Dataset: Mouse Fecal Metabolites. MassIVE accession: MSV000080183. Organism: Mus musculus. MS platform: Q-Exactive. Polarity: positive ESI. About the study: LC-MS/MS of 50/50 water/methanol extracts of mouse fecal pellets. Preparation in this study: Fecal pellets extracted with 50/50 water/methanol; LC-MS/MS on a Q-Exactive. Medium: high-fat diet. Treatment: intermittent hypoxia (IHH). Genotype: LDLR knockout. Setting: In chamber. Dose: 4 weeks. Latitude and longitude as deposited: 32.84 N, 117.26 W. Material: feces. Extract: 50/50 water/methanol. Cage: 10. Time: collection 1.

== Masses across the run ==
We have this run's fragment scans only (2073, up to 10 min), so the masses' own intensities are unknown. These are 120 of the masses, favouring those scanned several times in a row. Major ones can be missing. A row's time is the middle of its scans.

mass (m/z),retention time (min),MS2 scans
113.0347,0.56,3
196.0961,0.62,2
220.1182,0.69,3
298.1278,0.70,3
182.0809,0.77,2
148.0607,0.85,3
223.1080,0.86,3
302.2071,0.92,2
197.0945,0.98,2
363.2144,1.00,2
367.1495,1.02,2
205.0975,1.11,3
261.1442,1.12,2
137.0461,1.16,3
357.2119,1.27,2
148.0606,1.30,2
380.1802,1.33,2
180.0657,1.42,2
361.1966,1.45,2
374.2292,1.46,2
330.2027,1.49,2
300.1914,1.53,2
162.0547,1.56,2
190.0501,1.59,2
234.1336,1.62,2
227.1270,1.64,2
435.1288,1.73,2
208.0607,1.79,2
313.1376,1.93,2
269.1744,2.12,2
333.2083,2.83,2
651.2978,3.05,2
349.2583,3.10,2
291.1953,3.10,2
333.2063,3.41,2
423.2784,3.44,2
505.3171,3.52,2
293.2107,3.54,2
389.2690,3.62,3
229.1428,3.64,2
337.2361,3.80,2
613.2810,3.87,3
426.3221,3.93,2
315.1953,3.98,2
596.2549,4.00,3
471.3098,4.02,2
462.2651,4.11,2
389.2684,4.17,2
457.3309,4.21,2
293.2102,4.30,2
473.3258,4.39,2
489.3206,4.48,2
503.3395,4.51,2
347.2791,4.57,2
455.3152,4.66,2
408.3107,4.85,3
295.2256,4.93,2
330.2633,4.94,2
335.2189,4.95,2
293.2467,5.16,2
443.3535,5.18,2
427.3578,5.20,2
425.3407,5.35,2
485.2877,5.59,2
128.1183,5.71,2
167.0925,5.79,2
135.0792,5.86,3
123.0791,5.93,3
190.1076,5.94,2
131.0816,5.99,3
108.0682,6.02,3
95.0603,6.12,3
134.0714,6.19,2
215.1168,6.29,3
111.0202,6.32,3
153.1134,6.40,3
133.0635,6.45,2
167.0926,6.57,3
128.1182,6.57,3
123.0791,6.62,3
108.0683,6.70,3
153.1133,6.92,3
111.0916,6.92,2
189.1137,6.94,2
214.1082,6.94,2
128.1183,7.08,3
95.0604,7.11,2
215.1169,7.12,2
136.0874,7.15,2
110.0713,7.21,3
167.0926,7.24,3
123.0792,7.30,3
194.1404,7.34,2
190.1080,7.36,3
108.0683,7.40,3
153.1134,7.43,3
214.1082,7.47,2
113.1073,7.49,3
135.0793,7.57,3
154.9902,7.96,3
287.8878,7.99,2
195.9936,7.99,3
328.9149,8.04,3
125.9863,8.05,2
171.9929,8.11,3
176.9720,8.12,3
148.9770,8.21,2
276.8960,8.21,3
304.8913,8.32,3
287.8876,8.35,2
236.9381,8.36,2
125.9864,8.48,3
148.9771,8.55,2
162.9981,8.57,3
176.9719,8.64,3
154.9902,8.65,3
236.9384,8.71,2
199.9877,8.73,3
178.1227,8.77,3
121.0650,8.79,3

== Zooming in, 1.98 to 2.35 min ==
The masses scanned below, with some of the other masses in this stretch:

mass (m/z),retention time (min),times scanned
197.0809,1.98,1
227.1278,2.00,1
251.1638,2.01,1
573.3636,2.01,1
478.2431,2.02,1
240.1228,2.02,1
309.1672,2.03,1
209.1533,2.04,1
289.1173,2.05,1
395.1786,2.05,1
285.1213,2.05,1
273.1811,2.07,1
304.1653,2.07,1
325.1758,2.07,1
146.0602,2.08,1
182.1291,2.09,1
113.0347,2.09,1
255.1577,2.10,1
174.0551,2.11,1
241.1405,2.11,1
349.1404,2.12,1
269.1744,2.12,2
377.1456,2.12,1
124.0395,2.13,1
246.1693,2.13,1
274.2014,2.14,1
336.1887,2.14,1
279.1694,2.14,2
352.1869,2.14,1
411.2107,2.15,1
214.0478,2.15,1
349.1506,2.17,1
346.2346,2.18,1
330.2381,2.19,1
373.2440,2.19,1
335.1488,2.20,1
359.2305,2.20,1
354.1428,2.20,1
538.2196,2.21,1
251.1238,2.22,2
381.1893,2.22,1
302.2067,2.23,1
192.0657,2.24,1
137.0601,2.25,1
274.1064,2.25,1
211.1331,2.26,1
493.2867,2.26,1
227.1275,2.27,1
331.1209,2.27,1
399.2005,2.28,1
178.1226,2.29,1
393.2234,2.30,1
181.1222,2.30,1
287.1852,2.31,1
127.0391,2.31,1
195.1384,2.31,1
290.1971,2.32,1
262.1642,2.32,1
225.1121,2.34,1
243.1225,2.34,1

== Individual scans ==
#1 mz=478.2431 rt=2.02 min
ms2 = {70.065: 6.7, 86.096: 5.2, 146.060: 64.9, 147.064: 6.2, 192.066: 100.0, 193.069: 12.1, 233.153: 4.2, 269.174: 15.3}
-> Best ion formula, uncertain: C25H36NO8+.
Assigned peaks: 70.065 = C4H8N+; 86.096 = C5H12N+; 146.060 = C9H8NO+; 192.066 = C10H10NO3+; 233.153 = C15H21O2+; 269.174 = C15H25O4+

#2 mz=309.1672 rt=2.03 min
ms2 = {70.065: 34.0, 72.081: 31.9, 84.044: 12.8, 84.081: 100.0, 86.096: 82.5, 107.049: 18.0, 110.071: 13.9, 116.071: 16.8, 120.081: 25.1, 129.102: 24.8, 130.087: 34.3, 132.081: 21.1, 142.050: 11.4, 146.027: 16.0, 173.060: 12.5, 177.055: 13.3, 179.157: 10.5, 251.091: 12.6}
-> Neutral losses: C6H12O6 to 129.102. By mass alone: 132.081 C9H10N+, 120.081 C8H10N+, 116.071 C5H10NO2+, 86.096 C5H12N+, 84.081 C5H10N+, 84.044 C4H6NO+, 72.081 C4H10N+, 70.065 C4H8N+. No formula scored well. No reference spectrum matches.

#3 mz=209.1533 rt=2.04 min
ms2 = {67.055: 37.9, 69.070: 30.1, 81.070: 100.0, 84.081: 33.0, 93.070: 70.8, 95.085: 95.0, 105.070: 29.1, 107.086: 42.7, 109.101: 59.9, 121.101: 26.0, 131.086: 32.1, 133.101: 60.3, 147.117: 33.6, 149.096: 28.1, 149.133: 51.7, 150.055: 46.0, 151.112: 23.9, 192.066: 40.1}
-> Neutral losses: C2H4O2 to 149.133. By mass alone: 149.133 C11H17+, 147.117 C11H15+, 133.101 C10H13+, 109.101 C8H13+, 107.086 C8H11+, 105.070 C8H9+, 95.085 C7H11+, 93.070 C7H9+, 81.070 C6H9+, 69.070 C5H9+, 67.055 C5H7+. No formula scored well. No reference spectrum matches.

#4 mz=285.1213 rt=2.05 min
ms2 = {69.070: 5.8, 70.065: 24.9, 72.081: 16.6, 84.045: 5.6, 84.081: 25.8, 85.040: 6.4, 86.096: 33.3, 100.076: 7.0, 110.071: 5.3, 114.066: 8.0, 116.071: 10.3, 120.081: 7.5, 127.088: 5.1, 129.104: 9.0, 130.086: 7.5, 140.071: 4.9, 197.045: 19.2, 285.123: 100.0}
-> Best ion formula, uncertain: C14H18N2NaO3+. A better scan would help confirm this.
Assigned peaks: 69.070 = C5H9+; 70.065 = C4H8N+; 72.081 = C4H10N+; 84.045 = C4H6NO+; 84.081 = C5H10N+; 85.040 = C3H5N2O+; 86.096 = C5H12N+; 100.076 = C5H10NO+; 116.071 = C5H10NO2+; 120.081 = C8H10N+; 130.086 = C6H12NO2+; 140.071 = C7H10NO2+; 285.123 = precursor
Possible structures for C14H18N2O3 [M+Na]+ (probability): Prolylyphenylalanine, O=C(O)C(Cc1ccccc1)NC(=O)C1CCCN1 (15%); other (85%)

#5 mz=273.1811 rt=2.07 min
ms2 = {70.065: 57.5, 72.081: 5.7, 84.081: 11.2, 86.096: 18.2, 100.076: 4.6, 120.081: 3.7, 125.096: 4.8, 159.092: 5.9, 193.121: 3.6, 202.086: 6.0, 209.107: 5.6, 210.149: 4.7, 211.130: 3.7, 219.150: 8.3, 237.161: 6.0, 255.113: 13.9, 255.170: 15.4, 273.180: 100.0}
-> Best ion formula, uncertain: C13H25N2O4+.
Assigned peaks: 70.065 = C4H8N+; 72.081 = C4H10N+; 84.081 = C5H10N+; 86.096 = C5H12N+; 100.076 = C5H10NO+; 120.081 = C8H10N+; 125.096 = C8H13O+; 159.092 = C10H11N2+; 193.121 = C12H17O2+; 210.149 = C12H20NO2+; 219.150 = C13H19N2O+; 237.161 = C13H21N2O2+; 255.170 = C13H23N2O3+; 273.180 = precursor

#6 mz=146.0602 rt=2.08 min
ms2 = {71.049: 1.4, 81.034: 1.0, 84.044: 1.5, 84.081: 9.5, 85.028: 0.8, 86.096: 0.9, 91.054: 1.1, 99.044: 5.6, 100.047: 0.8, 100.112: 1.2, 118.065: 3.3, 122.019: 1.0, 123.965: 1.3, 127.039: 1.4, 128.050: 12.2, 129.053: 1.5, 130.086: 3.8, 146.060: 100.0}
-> Best ion formula, uncertain: C9H8NO+.

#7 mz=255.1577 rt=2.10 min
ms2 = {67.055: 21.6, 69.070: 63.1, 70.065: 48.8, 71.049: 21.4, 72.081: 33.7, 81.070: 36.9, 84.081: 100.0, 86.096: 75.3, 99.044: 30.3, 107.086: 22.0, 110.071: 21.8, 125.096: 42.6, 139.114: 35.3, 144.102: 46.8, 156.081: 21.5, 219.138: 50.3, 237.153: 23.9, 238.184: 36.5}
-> Neutral losses: 2 H2O to 219.138. By mass alone: 107.086 C8H11+, 86.096 C5H12N+, 84.081 C5H10N+, 81.070 C6H9+, 72.081 C4H10N+, 70.065 C4H8N+, 69.070 C5H9+, 67.055 C5H7+. No formula scored well. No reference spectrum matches.

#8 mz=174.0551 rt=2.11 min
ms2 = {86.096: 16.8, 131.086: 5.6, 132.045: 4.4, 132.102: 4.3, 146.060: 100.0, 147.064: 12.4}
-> Ion C10H8NO2+, likely [M+H]+ of C10H7NO2; structure open.
Assigned peaks: 132.045 = C8H6NO+; 146.060 = C9H8NO+
Possible structures (probability): N-Phenylmaleimide, O=C1C=CC(=O)N1c1ccccc1 as [M+H]+ (9%); (2-oxo-2,3-dihydro-1H-indol-3-yl)acetic acid, O=C(O)CC1C(O)=Nc2ccccc21 as [M+H-H2O]+ (6%); other (85%)

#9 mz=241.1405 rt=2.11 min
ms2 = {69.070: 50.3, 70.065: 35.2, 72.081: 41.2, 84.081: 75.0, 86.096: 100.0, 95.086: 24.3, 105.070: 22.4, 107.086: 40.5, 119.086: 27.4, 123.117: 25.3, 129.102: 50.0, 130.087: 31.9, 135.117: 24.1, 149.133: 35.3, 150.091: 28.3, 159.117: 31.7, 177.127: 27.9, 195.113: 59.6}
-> By mass alone: 86.096 C5H12N+, 84.081 C5H10N+, 72.081 C4H10N+, 69.070 C5H9+. No formula scored well. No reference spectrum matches.

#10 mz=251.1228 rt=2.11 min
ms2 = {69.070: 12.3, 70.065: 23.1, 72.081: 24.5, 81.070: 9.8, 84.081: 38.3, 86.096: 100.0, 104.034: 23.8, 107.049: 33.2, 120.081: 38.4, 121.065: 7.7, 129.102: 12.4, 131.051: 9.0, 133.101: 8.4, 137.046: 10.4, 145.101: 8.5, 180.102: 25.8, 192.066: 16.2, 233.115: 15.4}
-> By mass alone: 145.101 C11H13+, 133.101 C10H13+, 120.081 C8H10N+, 104.034 C3H6NO3+, 86.096 C5H12N+, 84.081 C5H10N+, 81.070 C6H9+, 72.081 C4H10N+, 70.065 C4H8N+, 69.070 C5H9+. Formula candidates: C9H19N2O6+, score 0.44. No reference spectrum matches.

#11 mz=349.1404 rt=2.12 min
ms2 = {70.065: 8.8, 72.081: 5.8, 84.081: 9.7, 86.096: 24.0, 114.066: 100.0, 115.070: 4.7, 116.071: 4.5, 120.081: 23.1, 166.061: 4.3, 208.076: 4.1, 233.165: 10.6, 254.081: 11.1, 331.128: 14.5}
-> Neutral losses: H2O to 331.128. Formula candidates: C17H21N2O6+, score 0.57. If right, neutral C17H20N2O6, [M+H]+. Assuming C17H21N2O6+: assigned ions: 331.128 C17H19N2O5+, 254.081 C15H12NO3+, 233.165 C14H21N2O+, 208.076 C14H10NO+, 120.081 C8H10N+, 86.096 C5H12N+, 84.081 C5H10N+, 72.081 C4H10N+, 70.065 C4H8N+. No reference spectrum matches.

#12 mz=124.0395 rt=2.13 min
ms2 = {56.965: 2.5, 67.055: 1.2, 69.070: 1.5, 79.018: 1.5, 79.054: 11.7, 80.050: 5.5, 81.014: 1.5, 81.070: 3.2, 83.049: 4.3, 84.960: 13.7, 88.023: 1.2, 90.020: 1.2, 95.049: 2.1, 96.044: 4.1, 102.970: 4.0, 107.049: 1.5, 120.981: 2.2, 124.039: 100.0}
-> Best ion formula, uncertain: C6H6NO2+. The call may need more than this one scan.

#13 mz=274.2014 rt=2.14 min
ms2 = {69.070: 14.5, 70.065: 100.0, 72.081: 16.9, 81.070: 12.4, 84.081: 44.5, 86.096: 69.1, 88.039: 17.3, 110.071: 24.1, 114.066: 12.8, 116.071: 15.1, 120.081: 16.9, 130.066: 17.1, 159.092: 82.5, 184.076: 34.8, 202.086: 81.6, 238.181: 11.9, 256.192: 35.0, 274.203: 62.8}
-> Neutral losses: H2O to 256.192, 2 H2O to 238.181. By mass alone: 116.071 C5H10NO2+, 88.039 C3H6NO2+, 86.096 C5H12N+, 84.081 C5H10N+, 81.070 C6H9+, 72.081 C4H10N+, 70.065 C4H8N+, 69.070 C5H9+. No formula scored well. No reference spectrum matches.

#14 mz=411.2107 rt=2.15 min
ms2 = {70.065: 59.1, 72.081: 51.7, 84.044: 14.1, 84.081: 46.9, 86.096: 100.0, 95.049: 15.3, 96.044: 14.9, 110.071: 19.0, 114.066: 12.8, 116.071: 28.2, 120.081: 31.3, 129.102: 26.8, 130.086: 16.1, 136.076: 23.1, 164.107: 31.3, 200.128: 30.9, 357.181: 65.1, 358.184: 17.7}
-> Ion C20H31N2O7+, likely [M+H]+ of C20H30N2O7; structure open. A better scan would help confirm this.
Assigned peaks: 70.065 = C4H8N+; 72.081 = C4H10N+; 84.044 = C4H6NO+; 84.081 = C5H10N+; 86.096 = C5H12N+; 95.049 = C6H7O+; 96.044 = C5H6NO+; 116.071 = C5H10NO2+; 120.081 = C8H10N+; 129.102 = C6H13N2O+; 130.086 = C6H12NO2+; 136.076 = C8H10NO+; 164.107 = C10H14NO+; 200.128 = C10H18NO3+; 357.181 = C20H25N2O4+

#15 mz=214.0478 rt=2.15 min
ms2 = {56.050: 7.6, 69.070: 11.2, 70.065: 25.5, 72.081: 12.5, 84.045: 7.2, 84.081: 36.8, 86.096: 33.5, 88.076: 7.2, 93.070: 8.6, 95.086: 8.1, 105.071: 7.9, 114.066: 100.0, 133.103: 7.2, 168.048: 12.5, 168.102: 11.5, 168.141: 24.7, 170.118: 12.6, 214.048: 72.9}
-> Best ion formula, uncertain: C10H9NNaO3+. Another ion of the same compound would help confirm this. Some main peaks are unassigned, so the spectrum may be mixed.

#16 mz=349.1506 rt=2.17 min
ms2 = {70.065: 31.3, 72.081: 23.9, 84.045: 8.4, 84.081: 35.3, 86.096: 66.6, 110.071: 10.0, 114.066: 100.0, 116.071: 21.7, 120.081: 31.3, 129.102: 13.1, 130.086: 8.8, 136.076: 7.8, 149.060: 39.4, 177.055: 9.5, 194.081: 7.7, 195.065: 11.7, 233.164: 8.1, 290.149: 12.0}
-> By mass alone: 120.081 C8H10N+, 116.071 C5H10NO2+, 86.096 C5H12N+, 84.081 C5H10N+, 84.045 C4H6NO+, 72.081 C4H10N+, 70.065 C4H8N+. Formula candidates: C16H21N4O5+, score 0.19. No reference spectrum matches.

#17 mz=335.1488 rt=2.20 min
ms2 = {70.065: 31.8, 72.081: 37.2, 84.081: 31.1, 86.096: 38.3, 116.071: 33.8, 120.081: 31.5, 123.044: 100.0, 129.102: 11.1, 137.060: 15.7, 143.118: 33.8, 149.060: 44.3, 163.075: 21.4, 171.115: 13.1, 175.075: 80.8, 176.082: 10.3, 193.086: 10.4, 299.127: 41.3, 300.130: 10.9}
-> Neutral losses: 2 H2O to 299.127. By mass alone: 120.081 C8H10N+, 116.071 C5H10NO2+, 86.096 C5H12N+, 84.081 C5H10N+, 72.081 C4H10N+, 70.065 C4H8N+. No formula scored well. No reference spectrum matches.

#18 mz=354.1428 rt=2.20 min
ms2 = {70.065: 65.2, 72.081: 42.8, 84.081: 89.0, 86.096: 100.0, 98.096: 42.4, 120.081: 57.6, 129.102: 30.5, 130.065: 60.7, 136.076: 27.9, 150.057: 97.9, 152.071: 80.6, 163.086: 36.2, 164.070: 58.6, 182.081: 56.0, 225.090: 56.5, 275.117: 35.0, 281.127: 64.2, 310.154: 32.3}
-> Best ion formula, uncertain: C19H20N3O4+.
Assigned peaks: 70.065 = C4H8N+; 72.081 = C4H10N+; 84.081 = C5H10N+; 86.096 = C5H12N+; 98.096 = C6H12N+; 120.081 = C8H10N+; 129.102 = C6H13N2O+; 130.065 = C9H8N+; 136.076 = C8H10NO+; 152.071 = C8H10NO2+; 163.086 = C9H11N2O+; 164.070 = C9H10NO2+; 182.081 = C9H12NO3+; 225.090 = C15H13O2+; 275.117 = C18H15N2O+; 281.127 = C17H17N2O2+; 310.154 = C18H20N3O2+
Possible structures for C19H19N3O4 [M+H]+ (probability): Cc1ncc(CO)c(C2NC(C(=O)O)Cc3c2[nH]c2ccccc32)c1O (21%); O=C(O)C1=CC(=CC=NC(Cc2c[nH]c3ccccc23)C(=O)O)CCN1 (12%); Cc1ncc(CO)c(C=NC(Cc2c[nH]c3ccccc23)C(=O)O)c1O (3%); other (64%)

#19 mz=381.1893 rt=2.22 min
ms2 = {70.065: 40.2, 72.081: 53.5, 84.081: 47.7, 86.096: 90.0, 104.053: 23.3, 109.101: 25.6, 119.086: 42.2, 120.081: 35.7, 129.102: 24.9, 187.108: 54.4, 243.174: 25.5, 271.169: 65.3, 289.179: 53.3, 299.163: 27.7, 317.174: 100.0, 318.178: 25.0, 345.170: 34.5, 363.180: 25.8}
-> Neutral losses: H2O to 363.180, 2 H2O to 345.170, CH2O2 + H2O to 317.174. By mass alone: 120.081 C8H10N+, 119.086 C9H11+, 109.101 C8H13+, 86.096 C5H12N+, 84.081 C5H10N+, 72.081 C4H10N+, 70.065 C4H8N+. No formula scored well. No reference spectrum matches.

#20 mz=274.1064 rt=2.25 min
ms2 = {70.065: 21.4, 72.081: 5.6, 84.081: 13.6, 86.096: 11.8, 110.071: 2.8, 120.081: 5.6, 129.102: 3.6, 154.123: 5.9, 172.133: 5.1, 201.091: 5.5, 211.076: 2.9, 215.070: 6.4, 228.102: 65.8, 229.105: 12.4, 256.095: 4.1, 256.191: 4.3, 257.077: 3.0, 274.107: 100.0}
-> Ion C15H16NO4+, likely [M+H]+ of C15H15NO4; structure open. A better scan would help confirm this.
Assigned peaks: 70.065 = C4H8N+; 72.081 = C4H10N+; 84.081 = C5H10N+; 120.081 = C8H10N+; 201.091 = C13H13O2+; 211.076 = C14H11O2+; 215.070 = C13H11O3+; 228.102 = C14H14NO2+; 256.095 = C15H14NO3+; 274.107 = precursor

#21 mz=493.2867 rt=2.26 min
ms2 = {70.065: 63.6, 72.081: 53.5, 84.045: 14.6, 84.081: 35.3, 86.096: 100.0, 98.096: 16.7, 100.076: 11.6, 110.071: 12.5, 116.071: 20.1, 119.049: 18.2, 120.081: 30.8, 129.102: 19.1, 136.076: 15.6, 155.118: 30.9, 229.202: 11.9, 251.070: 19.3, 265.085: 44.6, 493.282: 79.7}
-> By mass alone: 120.081 C8H10N+, 116.071 C5H10NO2+, 98.096 C6H12N+, 86.096 C5H12N+, 84.081 C5H10N+, 84.045 C4H6NO+, 72.081 C4H10N+, 70.065 C4H8N+. No formula scored well. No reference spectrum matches.

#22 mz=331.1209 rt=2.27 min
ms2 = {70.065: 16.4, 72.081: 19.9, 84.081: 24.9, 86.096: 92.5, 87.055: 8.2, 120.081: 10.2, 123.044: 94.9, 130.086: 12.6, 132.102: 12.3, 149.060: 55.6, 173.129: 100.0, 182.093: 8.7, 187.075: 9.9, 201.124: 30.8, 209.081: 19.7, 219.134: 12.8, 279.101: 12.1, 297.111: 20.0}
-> By mass alone: 120.081 C8H10N+, 87.055 C3H7N2O+, 86.096 C5H12N+, 84.081 C5H10N+, 72.081 C4H10N+, 70.065 C4H8N+. No formula scored well. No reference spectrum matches.

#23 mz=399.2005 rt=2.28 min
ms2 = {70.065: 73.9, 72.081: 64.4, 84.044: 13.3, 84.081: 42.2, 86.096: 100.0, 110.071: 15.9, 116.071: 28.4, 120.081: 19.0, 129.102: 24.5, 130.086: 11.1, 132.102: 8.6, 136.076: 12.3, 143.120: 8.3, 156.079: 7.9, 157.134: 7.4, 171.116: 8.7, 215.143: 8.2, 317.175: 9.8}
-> By mass alone: 120.081 C8H10N+, 116.071 C5H10NO2+, 86.096 C5H12N+, 84.081 C5H10N+, 84.044 C4H6NO+, 72.081 C4H10N+, 70.065 C4H8N+. No formula scored well. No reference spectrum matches.

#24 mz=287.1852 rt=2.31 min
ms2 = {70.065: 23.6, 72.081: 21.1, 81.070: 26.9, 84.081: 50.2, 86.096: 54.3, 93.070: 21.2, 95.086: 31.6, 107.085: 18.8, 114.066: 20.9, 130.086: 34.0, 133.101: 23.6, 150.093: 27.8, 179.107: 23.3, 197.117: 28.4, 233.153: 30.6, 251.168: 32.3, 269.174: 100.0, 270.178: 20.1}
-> Neutral losses: H2O to 269.174, 3 H2O to 233.153. By mass alone: 133.101 C10H13+, 107.085 C8H11+, 95.086 C7H11+, 93.070 C7H9+, 86.096 C5H12N+, 84.081 C5H10N+, 81.070 C6H9+, 72.081 C4H10N+, 70.065 C4H8N+. Formula candidates: C16H23N4O+, score 0.09. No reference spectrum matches.

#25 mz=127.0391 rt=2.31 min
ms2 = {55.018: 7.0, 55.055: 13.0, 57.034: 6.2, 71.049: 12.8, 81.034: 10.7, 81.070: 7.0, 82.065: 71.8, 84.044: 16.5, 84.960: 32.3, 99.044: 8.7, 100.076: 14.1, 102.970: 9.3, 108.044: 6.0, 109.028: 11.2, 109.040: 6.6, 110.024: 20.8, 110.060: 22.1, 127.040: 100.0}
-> Ion formula C6H7O3+; adduct and structure open.

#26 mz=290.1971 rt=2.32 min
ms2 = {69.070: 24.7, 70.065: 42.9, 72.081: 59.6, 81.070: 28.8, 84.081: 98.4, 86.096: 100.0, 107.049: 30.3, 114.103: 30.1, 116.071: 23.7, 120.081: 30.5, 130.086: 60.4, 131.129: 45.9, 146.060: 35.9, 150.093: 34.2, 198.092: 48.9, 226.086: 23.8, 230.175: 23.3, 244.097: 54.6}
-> Neutral losses: C2H4O2 to 230.175. By mass alone: 131.129 C5H15N4+, 116.071 C5H10NO2+, 86.096 C5H12N+, 84.081 C5H10N+, 81.070 C6H9+, 72.081 C4H10N+, 70.065 C4H8N+, 69.070 C5H9+. Formula candidates: C14H28NO5+, score 0.29. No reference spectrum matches.

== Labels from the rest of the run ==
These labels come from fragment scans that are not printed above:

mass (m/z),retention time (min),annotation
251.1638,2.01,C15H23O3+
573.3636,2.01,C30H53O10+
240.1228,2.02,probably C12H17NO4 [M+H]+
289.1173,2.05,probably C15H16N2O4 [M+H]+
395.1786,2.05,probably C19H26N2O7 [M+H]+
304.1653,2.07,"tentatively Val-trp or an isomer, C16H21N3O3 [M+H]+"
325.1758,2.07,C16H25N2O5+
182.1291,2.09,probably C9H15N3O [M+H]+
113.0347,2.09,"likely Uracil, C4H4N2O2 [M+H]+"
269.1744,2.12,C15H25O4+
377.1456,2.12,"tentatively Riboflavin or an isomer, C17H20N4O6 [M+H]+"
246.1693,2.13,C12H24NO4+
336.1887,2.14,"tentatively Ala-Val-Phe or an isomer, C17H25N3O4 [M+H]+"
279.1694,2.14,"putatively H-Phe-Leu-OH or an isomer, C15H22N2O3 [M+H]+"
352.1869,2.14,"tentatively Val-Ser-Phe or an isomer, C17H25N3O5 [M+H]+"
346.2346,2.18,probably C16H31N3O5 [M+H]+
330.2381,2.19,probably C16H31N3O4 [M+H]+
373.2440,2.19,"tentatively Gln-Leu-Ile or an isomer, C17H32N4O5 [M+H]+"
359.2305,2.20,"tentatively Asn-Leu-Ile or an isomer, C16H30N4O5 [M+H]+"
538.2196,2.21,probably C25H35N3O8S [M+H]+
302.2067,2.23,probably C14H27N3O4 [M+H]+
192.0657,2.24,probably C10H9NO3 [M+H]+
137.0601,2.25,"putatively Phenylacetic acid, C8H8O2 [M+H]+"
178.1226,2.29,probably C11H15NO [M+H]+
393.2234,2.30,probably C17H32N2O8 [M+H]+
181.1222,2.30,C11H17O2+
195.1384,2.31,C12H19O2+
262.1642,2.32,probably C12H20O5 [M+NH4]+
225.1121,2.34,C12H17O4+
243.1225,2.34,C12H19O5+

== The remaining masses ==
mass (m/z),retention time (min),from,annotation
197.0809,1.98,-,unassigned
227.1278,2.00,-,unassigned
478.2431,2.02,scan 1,tentatively C25H36NO8+
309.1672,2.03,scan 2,unassigned
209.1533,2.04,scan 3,unassigned
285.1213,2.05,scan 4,tentatively C14H18N2NaO3+
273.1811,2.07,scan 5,tentatively C13H25N2O4+
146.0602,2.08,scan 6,tentatively C9H8NO+
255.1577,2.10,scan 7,unassigned
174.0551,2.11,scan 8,probably C10H7NO2 [M+H]+
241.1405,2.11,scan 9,unassigned
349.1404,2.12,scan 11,unassigned
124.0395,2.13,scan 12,tentatively C6H6NO2+
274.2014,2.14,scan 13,unassigned
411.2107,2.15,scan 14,probably C20H30N2O7 [M+H]+
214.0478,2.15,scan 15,tentatively C10H9NNaO3+ (the spectrum may be mixed)
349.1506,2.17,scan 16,unassigned
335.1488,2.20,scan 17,unassigned
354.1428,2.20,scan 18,tentatively C19H20N3O4+
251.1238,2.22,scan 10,unassigned
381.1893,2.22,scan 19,unassigned
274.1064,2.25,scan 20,probably C15H15NO4 [M+H]+
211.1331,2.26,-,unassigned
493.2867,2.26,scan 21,unassigned
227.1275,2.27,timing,probably [M+H-H2O]+ of the molecule that gives 262.1642 (C12H20O5)
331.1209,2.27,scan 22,unassigned
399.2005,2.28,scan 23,unassigned
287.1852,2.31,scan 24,unassigned
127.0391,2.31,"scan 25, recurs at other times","probably C6H7O3+ (perhaps background, or a peak's tail)"
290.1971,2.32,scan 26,unassigned

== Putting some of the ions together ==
- At 2.32 min, 2 masses probably come from one molecule, C12H20O5: 262.1642 [M+NH4]+ and 227.1275 [M+H-H2O]+.